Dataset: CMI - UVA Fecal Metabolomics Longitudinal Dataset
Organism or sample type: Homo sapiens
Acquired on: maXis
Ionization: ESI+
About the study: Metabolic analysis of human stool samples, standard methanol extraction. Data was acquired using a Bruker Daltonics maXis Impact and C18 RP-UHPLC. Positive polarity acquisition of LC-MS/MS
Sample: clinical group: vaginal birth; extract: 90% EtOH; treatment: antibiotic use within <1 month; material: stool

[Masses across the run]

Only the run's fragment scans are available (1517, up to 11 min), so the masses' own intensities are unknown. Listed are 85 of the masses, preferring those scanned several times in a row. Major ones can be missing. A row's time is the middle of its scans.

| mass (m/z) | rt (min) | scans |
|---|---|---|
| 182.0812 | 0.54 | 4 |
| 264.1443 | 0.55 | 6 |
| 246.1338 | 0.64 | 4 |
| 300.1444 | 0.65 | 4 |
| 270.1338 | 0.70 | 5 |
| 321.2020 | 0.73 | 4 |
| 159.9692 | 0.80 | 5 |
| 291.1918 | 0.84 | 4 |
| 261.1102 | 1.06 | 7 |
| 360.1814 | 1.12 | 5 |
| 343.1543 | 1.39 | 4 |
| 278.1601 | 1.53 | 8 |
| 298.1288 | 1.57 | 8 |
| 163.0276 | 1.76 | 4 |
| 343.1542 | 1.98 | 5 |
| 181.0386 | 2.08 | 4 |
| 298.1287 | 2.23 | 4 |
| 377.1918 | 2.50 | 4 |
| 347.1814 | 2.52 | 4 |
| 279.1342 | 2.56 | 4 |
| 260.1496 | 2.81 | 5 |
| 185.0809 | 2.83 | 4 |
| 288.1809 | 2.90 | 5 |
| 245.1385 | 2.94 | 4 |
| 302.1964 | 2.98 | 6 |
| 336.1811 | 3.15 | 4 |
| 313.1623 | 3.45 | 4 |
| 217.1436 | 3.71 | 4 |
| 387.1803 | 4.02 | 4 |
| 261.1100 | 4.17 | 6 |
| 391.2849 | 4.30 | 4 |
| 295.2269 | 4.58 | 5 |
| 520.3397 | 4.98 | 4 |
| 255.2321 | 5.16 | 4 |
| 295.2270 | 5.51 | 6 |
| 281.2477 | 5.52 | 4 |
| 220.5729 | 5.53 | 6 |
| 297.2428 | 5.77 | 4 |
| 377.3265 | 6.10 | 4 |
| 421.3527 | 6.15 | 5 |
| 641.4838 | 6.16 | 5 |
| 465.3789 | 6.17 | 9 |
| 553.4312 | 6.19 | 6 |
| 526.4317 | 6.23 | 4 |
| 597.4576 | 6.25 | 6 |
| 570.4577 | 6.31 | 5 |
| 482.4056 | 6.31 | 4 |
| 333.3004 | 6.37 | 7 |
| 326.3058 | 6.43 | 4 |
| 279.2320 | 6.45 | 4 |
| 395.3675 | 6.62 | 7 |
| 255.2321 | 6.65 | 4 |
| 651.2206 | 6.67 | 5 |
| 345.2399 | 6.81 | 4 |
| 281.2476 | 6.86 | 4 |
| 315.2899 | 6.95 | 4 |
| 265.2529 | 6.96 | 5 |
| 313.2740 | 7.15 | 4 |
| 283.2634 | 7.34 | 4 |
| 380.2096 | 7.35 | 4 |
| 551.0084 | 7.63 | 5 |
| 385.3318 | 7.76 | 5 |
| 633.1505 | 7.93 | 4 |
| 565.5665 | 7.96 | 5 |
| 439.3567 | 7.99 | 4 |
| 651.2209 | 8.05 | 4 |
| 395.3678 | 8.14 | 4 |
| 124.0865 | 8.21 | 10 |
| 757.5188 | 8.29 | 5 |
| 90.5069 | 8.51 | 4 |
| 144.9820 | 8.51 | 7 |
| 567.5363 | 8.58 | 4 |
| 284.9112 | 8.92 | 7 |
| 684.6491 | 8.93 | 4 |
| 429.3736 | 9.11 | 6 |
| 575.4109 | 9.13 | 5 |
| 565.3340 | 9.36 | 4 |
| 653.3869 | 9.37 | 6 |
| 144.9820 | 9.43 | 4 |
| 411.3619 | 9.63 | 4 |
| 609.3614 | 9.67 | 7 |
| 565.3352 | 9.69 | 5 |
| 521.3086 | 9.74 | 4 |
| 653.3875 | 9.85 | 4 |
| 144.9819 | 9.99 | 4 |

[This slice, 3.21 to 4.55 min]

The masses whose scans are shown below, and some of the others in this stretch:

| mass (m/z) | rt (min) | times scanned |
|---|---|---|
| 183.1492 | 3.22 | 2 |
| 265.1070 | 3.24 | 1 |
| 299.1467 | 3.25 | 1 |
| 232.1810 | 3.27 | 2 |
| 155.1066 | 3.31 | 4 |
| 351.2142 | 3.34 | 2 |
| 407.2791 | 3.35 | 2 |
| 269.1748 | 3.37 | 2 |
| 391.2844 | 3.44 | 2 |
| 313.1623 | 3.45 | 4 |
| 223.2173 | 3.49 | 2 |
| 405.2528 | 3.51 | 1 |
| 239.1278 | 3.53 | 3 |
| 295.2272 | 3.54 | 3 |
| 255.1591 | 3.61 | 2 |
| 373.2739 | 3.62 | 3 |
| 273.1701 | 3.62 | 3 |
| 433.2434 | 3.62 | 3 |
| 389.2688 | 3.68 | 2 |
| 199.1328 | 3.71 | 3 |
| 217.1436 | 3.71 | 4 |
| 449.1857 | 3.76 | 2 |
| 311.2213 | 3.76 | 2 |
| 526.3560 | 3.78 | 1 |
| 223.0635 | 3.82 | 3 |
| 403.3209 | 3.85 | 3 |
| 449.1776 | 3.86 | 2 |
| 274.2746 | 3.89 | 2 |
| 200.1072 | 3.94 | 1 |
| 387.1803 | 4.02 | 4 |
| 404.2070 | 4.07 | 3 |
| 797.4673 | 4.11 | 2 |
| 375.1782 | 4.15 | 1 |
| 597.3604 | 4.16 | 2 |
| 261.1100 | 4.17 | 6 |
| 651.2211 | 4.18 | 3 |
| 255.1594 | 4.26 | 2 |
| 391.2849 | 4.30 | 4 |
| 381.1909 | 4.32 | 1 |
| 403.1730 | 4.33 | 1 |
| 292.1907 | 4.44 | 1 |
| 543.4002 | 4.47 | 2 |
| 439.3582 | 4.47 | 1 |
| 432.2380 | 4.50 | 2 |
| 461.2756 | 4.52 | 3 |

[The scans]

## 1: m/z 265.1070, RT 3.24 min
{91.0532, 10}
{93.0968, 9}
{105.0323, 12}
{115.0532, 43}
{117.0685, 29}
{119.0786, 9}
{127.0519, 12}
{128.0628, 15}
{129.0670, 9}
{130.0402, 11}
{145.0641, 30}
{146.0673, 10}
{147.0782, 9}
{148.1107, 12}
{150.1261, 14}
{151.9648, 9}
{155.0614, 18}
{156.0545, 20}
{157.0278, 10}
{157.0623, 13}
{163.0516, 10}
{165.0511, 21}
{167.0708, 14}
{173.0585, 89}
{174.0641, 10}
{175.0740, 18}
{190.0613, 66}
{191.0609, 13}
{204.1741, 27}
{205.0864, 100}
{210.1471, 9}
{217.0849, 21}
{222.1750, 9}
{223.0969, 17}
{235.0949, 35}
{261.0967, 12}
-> Composition C14H17O5+; not identified further. Estimated probability 0.97.
Peak assignments:
  91.0532 = C7H7+
  105.0323 = C7H5O+
  115.0532 = C9H7+
  130.0402 = C9H6O+•
  145.0641 = C10H9O+
  167.0708 = C9H11O3+ loss of C5H6O2
  173.0585 = C11H9O2+ loss of C3H8O3
  190.0613 = C11H10O3+•
  205.0864 = C12H13O3+ loss of C2H4O2
  217.0849 = C13H13O3+ loss of CH4O2
  223.0969 = C12H15O4+ loss of C2H2O

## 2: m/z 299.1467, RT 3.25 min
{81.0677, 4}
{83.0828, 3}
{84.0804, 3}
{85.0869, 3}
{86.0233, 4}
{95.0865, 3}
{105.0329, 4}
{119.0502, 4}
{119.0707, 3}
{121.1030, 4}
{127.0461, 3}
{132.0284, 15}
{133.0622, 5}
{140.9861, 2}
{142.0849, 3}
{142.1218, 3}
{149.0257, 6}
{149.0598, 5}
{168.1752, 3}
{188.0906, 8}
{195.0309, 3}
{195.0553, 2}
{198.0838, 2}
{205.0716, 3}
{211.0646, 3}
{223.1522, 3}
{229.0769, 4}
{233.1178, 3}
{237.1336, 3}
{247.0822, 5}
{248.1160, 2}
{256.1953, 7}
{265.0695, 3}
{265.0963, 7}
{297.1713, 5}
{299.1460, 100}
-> Fragments with one fitting formula: 142.1218 C8H16NO+, 105.0329 C7H5O+, 86.0233 C3H4NO2+, 84.0804 C5H10N+.

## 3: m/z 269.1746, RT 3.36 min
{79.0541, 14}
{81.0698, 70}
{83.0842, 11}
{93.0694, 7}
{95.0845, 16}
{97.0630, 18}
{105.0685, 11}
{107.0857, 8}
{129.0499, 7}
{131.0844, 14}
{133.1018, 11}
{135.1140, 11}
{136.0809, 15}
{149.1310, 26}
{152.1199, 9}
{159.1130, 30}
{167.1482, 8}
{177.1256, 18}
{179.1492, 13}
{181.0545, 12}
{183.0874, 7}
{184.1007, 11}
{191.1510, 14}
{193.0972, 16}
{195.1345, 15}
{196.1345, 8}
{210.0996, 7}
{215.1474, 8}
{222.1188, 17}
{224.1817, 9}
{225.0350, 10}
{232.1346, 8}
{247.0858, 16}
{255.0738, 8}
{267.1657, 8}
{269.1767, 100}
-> Losses from the precursor: C3H9N to 210.0996. Fragments with one fitting formula: 107.0857 C8H11+, 93.0694 C7H9+, 81.0698 C6H9+, 79.0541 C6H7+.

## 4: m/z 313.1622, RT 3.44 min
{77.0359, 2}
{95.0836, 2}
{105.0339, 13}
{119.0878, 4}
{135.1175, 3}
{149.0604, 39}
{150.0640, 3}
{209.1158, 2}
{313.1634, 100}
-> C14H26NaO6+; most likely C14H26O6 as [M+Na]+. No structure assigned. Another ion of the same compound would help confirm this. Estimated probability 0.90.
Peak assignments:
  105.0339 = C7H5O+
  135.1175 = C10H15+
  149.0604 = C9H9O2+
  313.1634 = C14H26NaO6+ (precursor)

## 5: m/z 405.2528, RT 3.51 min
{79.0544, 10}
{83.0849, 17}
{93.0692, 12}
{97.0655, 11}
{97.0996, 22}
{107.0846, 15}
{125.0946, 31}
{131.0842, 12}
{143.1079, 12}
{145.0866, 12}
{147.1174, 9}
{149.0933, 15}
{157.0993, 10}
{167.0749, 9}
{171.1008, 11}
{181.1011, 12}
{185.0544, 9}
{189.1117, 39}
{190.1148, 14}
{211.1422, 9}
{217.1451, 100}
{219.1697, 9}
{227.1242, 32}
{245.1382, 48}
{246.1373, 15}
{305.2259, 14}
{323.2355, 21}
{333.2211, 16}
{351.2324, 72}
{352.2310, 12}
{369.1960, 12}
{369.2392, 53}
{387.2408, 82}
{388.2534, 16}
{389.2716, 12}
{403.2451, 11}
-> Losses from the precursor: H2O to 387.2408. Fragments with one fitting formula: 171.1008 C9H15O3+, 93.0692 C7H9+, 83.0849 C6H11+, 79.0544 C6H7+.

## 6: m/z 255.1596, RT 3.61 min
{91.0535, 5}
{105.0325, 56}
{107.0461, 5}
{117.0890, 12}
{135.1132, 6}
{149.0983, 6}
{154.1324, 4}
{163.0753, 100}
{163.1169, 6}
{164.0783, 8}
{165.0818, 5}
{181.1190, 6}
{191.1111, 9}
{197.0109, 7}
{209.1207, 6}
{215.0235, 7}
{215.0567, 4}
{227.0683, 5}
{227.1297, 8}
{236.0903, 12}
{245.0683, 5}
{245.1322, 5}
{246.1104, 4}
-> Best ion formula, uncertain: C14H23O4+. A better scan would help confirm this. Much of the strong signal is not assigned to this ion.

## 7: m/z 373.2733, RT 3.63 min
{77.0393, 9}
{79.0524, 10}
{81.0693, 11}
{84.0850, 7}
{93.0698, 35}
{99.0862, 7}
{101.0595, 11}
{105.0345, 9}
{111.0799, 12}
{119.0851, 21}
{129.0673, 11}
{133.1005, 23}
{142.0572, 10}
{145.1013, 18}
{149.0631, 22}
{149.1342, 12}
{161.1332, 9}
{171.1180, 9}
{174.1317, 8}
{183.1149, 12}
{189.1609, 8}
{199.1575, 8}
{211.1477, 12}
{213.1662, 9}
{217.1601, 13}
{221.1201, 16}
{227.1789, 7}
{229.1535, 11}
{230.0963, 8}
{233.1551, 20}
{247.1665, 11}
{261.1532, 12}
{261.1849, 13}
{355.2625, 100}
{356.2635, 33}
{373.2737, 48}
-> Composition C24H37O3+; not identified further. Estimated probability 0.92.
Peak assignments:
  77.0393 = C6H5+
  81.0693 = C6H9+
  93.0698 = C7H9+
  101.0595 = C5H9O2+
  111.0799 = C7H11O+
  119.0851 = C9H11+
  133.1005 = C10H13+
  145.1013 = C11H13+
  211.1477 = C16H19+
  227.1789 = C17H23+
  261.1849 = C17H25O2+
  355.2625 = C24H35O2+ loss of H2O
  373.2737 = C24H37O3+ (precursor)

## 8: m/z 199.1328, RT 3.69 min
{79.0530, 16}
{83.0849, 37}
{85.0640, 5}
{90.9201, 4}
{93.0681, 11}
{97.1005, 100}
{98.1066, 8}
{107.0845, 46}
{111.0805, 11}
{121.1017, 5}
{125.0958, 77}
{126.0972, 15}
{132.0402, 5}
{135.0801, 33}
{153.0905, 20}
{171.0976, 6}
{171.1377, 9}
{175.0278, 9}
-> Composition C11H19O3+; not identified further. Estimated probability 1.00.
Ranked candidates for C11H20O4 [M+H-H2O]+:
  azelaic acid monoethyl ester, CCOC(=O)CCCCCCCC(=O)O: 0.30
  something else: 0.70
Peak assignments:
  83.0849 = C6H11+
  85.0640 = C5H9O+
  97.1005 = C7H13+
  107.0845 = C8H11+ loss of C3H8O3
  111.0805 = C7H11O+ loss of C4H8O2
  121.1017 = C9H13+ loss of C2H6O3
  125.0958 = C8H13O+ loss of C3H6O2
  135.0801 = C9H11O+
  153.0905 = C9H13O2+ loss of C2H6O
  171.1377 = C10H19O2+ loss of CO

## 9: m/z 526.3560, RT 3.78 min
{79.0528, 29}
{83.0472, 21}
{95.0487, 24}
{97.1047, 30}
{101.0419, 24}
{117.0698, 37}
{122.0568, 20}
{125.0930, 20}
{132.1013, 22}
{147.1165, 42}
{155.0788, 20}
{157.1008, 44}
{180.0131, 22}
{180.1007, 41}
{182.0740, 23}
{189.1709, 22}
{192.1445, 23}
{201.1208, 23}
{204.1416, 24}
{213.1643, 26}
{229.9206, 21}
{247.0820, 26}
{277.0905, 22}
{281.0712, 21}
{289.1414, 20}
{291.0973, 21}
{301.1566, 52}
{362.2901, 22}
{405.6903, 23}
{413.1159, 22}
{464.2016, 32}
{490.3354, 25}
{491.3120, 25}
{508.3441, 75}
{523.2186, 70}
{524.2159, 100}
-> Composition C29H52NO5S+; not identified further. A better scan would help confirm this.

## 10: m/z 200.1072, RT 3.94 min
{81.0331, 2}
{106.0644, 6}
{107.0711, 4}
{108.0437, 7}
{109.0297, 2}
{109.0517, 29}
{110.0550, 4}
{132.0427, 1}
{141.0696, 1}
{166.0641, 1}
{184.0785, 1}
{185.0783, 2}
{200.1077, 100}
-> C13H14NO+; most likely C13H13NO as [M+H]+. No structure assigned. Estimated probability 0.96.
Peak assignments:
  81.0331 = C5H5O+
  106.0644 = C7H8N+ loss of C6H6O
  108.0437 = C6H6NO+ loss of C7H8
  109.0517 = C6H7NO+•
  141.0696 = C11H9+ loss of C2H5NO
  166.0641 = C12H8N+
  200.1077 = C13H14NO+ (precursor)

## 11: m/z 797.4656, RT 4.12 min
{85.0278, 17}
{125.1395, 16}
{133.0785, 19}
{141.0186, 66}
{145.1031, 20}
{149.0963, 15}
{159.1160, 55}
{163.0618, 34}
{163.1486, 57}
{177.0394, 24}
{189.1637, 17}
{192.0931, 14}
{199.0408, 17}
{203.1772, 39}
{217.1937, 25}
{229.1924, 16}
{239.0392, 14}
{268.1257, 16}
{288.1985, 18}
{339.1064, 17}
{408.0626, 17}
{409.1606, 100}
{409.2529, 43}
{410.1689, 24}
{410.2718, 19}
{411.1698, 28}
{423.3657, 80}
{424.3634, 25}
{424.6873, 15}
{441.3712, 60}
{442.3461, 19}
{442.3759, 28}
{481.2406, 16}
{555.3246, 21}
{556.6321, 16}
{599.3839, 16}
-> Composition C42H69O14+; not identified further. A better scan would help confirm this.

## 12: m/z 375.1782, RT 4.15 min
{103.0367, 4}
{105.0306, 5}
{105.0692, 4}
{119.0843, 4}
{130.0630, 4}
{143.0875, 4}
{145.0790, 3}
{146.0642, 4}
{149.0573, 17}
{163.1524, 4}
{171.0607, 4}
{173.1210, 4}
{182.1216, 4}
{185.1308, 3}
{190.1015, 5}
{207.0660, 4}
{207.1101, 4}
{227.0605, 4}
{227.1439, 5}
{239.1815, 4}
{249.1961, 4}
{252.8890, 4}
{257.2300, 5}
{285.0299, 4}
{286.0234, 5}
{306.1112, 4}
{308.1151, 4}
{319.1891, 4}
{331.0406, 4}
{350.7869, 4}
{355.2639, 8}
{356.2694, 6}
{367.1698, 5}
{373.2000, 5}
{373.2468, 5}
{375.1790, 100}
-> Best ion formula, uncertain: C19H28NaO6+.

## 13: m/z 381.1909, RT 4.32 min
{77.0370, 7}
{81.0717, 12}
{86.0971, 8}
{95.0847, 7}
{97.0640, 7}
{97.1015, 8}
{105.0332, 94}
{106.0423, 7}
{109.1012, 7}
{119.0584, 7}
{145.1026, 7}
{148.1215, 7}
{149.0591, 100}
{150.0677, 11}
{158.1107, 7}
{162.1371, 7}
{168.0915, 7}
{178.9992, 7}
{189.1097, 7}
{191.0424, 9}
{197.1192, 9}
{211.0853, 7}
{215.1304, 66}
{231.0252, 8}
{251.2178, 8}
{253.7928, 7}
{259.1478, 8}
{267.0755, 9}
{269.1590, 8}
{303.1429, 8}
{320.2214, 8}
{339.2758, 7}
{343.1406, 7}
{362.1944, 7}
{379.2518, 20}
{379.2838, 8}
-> C20H29O7+; most likely C20H28O7 as [M+H]+. No structure assigned. Estimated probability 0.84.
Ranked candidates for C20H28O7 [M+H]+:
  C#CCOCCOCCOCCOCCOCCOC(=O)c1ccccc1: 0.39
  something else: 0.61
Peak assignments:
  95.0847 = C7H11+
  97.0640 = C6H9O+
  97.1015 = C7H13+
  105.0332 = C7H5O+
  109.1012 = C8H13+
  149.0591 = C9H9O2+
  150.0677 = C9H10O2+•
  303.1429 = C14H23O7+ loss of C6H6

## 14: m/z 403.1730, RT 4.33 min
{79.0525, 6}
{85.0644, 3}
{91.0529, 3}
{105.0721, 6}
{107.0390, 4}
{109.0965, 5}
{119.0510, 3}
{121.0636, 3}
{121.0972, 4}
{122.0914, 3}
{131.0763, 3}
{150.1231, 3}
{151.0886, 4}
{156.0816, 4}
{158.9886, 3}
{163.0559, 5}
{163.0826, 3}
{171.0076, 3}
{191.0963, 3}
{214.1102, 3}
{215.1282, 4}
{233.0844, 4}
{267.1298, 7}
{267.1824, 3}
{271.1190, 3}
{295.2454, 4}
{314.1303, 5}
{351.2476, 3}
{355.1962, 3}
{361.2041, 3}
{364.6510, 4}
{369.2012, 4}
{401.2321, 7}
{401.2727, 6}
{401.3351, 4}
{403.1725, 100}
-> Elutes with scan 13, and the two masses fit one molecule, C20H28O7, as [M+H]+ there and [M+Na]+ here. The ion is then C20H28NaO7+.

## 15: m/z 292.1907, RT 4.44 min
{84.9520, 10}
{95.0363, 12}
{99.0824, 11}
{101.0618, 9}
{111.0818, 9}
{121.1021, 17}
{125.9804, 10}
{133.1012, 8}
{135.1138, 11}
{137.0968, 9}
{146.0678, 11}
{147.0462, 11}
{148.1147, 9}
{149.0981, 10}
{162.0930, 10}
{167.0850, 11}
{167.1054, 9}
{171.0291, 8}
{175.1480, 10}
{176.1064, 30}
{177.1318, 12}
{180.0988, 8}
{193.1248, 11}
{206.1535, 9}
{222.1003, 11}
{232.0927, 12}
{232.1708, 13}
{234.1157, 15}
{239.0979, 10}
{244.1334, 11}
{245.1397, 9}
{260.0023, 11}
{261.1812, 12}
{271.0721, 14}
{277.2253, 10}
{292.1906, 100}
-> C17H26NO3+; most likely C17H25NO3 as [M+H]+. No structure assigned.

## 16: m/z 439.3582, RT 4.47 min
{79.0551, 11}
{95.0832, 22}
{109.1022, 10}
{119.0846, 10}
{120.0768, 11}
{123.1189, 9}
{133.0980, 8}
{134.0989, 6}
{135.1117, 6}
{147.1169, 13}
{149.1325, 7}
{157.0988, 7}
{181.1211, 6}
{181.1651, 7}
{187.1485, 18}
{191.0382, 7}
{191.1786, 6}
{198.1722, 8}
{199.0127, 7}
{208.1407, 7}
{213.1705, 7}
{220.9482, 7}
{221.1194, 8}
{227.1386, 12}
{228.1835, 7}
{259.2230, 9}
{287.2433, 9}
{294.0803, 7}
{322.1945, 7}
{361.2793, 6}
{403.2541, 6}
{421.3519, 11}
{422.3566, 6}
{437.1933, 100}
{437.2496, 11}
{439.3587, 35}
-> Fragments with one fitting formula: 149.1325 C11H17+, 147.1169 C11H15+.

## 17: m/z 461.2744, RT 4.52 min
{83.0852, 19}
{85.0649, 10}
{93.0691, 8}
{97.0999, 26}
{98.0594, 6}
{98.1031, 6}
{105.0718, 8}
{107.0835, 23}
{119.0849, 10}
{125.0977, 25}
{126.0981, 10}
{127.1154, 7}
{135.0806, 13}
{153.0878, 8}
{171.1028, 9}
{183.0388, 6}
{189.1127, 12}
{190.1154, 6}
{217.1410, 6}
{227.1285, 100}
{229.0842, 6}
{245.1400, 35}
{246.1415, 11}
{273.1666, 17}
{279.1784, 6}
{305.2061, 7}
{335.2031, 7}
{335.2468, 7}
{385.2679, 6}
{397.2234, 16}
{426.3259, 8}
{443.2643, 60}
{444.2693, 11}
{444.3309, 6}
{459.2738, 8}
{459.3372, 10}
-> Composition C23H41O9+; not identified further. A better scan would help confirm this.

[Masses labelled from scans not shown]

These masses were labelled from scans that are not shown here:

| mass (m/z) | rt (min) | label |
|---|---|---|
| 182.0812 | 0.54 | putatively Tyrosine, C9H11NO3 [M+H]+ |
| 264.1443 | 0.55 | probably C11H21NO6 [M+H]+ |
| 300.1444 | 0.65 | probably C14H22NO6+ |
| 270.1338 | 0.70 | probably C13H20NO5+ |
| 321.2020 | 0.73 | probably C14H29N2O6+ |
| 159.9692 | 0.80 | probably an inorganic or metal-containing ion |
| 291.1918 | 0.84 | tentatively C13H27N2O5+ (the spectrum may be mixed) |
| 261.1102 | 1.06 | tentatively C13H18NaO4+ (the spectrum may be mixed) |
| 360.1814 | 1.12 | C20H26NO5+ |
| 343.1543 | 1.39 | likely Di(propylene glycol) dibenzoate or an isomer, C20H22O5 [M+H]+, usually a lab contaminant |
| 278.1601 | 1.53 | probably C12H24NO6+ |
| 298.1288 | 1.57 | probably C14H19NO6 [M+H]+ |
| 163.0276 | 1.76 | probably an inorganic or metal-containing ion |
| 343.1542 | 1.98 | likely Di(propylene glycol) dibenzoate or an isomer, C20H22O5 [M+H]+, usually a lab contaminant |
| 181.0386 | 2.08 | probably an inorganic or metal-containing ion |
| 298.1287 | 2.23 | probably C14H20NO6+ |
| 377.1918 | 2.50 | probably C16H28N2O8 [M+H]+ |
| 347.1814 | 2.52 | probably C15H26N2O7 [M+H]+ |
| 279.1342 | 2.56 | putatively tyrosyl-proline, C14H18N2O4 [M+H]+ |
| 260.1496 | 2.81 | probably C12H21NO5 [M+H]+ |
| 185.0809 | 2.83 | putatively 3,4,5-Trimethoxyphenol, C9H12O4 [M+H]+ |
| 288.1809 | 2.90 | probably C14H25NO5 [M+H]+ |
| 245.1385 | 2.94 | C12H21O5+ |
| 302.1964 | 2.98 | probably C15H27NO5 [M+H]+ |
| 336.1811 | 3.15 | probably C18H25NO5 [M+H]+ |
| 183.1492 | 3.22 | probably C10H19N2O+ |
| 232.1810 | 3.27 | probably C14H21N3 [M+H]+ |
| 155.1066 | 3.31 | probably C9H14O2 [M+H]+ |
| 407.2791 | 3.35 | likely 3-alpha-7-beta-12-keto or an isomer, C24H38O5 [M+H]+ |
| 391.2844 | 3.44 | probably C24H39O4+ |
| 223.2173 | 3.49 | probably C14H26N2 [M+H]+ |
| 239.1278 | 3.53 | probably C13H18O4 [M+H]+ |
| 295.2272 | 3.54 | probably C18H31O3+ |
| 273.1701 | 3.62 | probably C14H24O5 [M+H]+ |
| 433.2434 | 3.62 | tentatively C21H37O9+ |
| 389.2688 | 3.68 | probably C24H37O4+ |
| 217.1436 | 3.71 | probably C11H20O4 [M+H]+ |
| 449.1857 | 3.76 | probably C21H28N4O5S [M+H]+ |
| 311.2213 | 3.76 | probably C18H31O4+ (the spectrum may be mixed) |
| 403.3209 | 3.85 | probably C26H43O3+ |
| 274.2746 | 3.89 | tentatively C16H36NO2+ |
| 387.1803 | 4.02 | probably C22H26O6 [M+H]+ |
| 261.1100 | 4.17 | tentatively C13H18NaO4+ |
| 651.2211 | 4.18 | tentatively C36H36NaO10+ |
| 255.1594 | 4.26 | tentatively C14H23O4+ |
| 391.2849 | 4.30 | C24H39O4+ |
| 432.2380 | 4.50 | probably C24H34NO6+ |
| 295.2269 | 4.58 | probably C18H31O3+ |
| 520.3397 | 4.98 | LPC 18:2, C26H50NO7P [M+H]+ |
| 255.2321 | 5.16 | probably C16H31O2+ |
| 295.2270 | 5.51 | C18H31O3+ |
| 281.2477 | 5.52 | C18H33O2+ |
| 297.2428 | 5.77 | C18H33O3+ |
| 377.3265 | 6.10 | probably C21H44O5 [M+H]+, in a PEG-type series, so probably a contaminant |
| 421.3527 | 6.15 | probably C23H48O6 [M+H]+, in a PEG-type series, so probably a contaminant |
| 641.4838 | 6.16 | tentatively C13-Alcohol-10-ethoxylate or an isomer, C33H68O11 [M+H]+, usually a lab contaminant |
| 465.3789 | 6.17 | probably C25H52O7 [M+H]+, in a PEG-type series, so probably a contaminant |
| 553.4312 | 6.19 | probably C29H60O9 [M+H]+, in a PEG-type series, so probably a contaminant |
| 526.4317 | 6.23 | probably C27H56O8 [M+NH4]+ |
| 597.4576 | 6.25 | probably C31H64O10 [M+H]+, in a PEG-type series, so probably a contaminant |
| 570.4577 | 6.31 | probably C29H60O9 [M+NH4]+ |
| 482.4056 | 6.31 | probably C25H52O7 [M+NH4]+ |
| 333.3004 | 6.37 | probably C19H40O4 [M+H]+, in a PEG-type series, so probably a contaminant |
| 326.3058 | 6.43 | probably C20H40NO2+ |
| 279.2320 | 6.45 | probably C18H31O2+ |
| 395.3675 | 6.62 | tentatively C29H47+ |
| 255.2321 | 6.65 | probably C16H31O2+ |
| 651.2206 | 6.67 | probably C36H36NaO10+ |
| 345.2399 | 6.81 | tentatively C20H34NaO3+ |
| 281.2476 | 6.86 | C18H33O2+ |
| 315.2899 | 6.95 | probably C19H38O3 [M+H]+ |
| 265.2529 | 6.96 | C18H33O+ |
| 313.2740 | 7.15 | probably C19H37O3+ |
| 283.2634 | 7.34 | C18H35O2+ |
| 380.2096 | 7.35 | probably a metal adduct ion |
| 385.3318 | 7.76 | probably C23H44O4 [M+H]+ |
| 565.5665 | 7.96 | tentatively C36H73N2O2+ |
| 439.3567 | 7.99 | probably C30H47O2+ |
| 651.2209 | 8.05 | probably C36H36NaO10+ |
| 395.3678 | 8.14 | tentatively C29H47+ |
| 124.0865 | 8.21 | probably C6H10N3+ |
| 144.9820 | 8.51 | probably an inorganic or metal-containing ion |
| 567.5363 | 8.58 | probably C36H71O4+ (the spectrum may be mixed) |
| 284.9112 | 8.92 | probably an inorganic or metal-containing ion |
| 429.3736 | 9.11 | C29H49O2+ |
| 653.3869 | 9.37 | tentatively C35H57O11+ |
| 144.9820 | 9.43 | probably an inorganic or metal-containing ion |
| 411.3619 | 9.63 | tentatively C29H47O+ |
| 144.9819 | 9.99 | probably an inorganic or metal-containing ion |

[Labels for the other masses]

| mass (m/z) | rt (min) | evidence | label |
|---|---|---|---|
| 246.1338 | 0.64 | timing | probably [M+H-H2O]+ of the molecule that gives 264.1443 (C11H21NO6) |
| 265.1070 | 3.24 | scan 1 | C14H17O5+ |
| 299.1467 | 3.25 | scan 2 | unknown |
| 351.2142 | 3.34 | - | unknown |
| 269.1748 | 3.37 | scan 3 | unknown |
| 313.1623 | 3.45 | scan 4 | probably C14H26O6 [M+Na]+ |
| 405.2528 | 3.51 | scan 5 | unknown |
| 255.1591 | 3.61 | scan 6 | tentatively C14H23O4+ (the spectrum may be mixed) |
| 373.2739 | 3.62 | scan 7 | C24H37O3+ |
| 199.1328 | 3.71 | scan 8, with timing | probably [M+H-H2O]+ of the molecule that gives 217.1436 (C11H20O4) |
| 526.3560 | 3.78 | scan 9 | probably C29H52NO5S+ |
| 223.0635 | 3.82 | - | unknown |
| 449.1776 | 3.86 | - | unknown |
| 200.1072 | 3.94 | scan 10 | probably C13H13NO [M+H]+ |
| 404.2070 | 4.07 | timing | probably [M+NH4]+ of the molecule that gives 387.1803 (C22H26O6) |
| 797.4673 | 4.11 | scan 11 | probably C42H69O14+ |
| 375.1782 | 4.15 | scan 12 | tentatively C19H28NaO6+ |
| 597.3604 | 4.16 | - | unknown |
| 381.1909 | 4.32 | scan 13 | probably C20H28O7 [M+H]+ |
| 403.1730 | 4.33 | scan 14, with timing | probably [M+Na]+ of the molecule that gives 381.1909 (C20H28O7) |
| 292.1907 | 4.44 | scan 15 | probably C17H25NO3 [M+H]+ |
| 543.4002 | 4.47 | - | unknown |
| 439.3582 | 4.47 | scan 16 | unknown |
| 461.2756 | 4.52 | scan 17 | probably C23H41O9+ |
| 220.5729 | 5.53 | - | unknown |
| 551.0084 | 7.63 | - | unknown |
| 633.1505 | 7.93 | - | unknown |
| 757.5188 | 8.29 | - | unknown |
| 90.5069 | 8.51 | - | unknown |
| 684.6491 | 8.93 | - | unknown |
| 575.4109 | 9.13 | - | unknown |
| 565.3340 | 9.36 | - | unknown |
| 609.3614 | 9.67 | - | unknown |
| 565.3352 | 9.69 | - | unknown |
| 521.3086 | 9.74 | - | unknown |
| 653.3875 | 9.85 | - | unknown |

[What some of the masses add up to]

- At 0.55 min, 2 masses probably come from one molecule, C11H21NO6: 264.1443 [M+H]+ and 246.1338 [M+H-H2O]+.
- At 3.71 min, 2 masses probably come from one molecule, C11H20O4: 217.1436 [M+H]+ and 199.1328 [M+H-H2O]+.
- At 4.02 min, 2 masses probably come from one molecule, C22H26O6: 387.1803 [M+H]+ and 404.2070 [M+NH4]+.
- At 4.32 min, 2 masses probably come from one molecule, C20H28O7: 381.1909 [M+H]+ and 403.1730 [M+Na]+.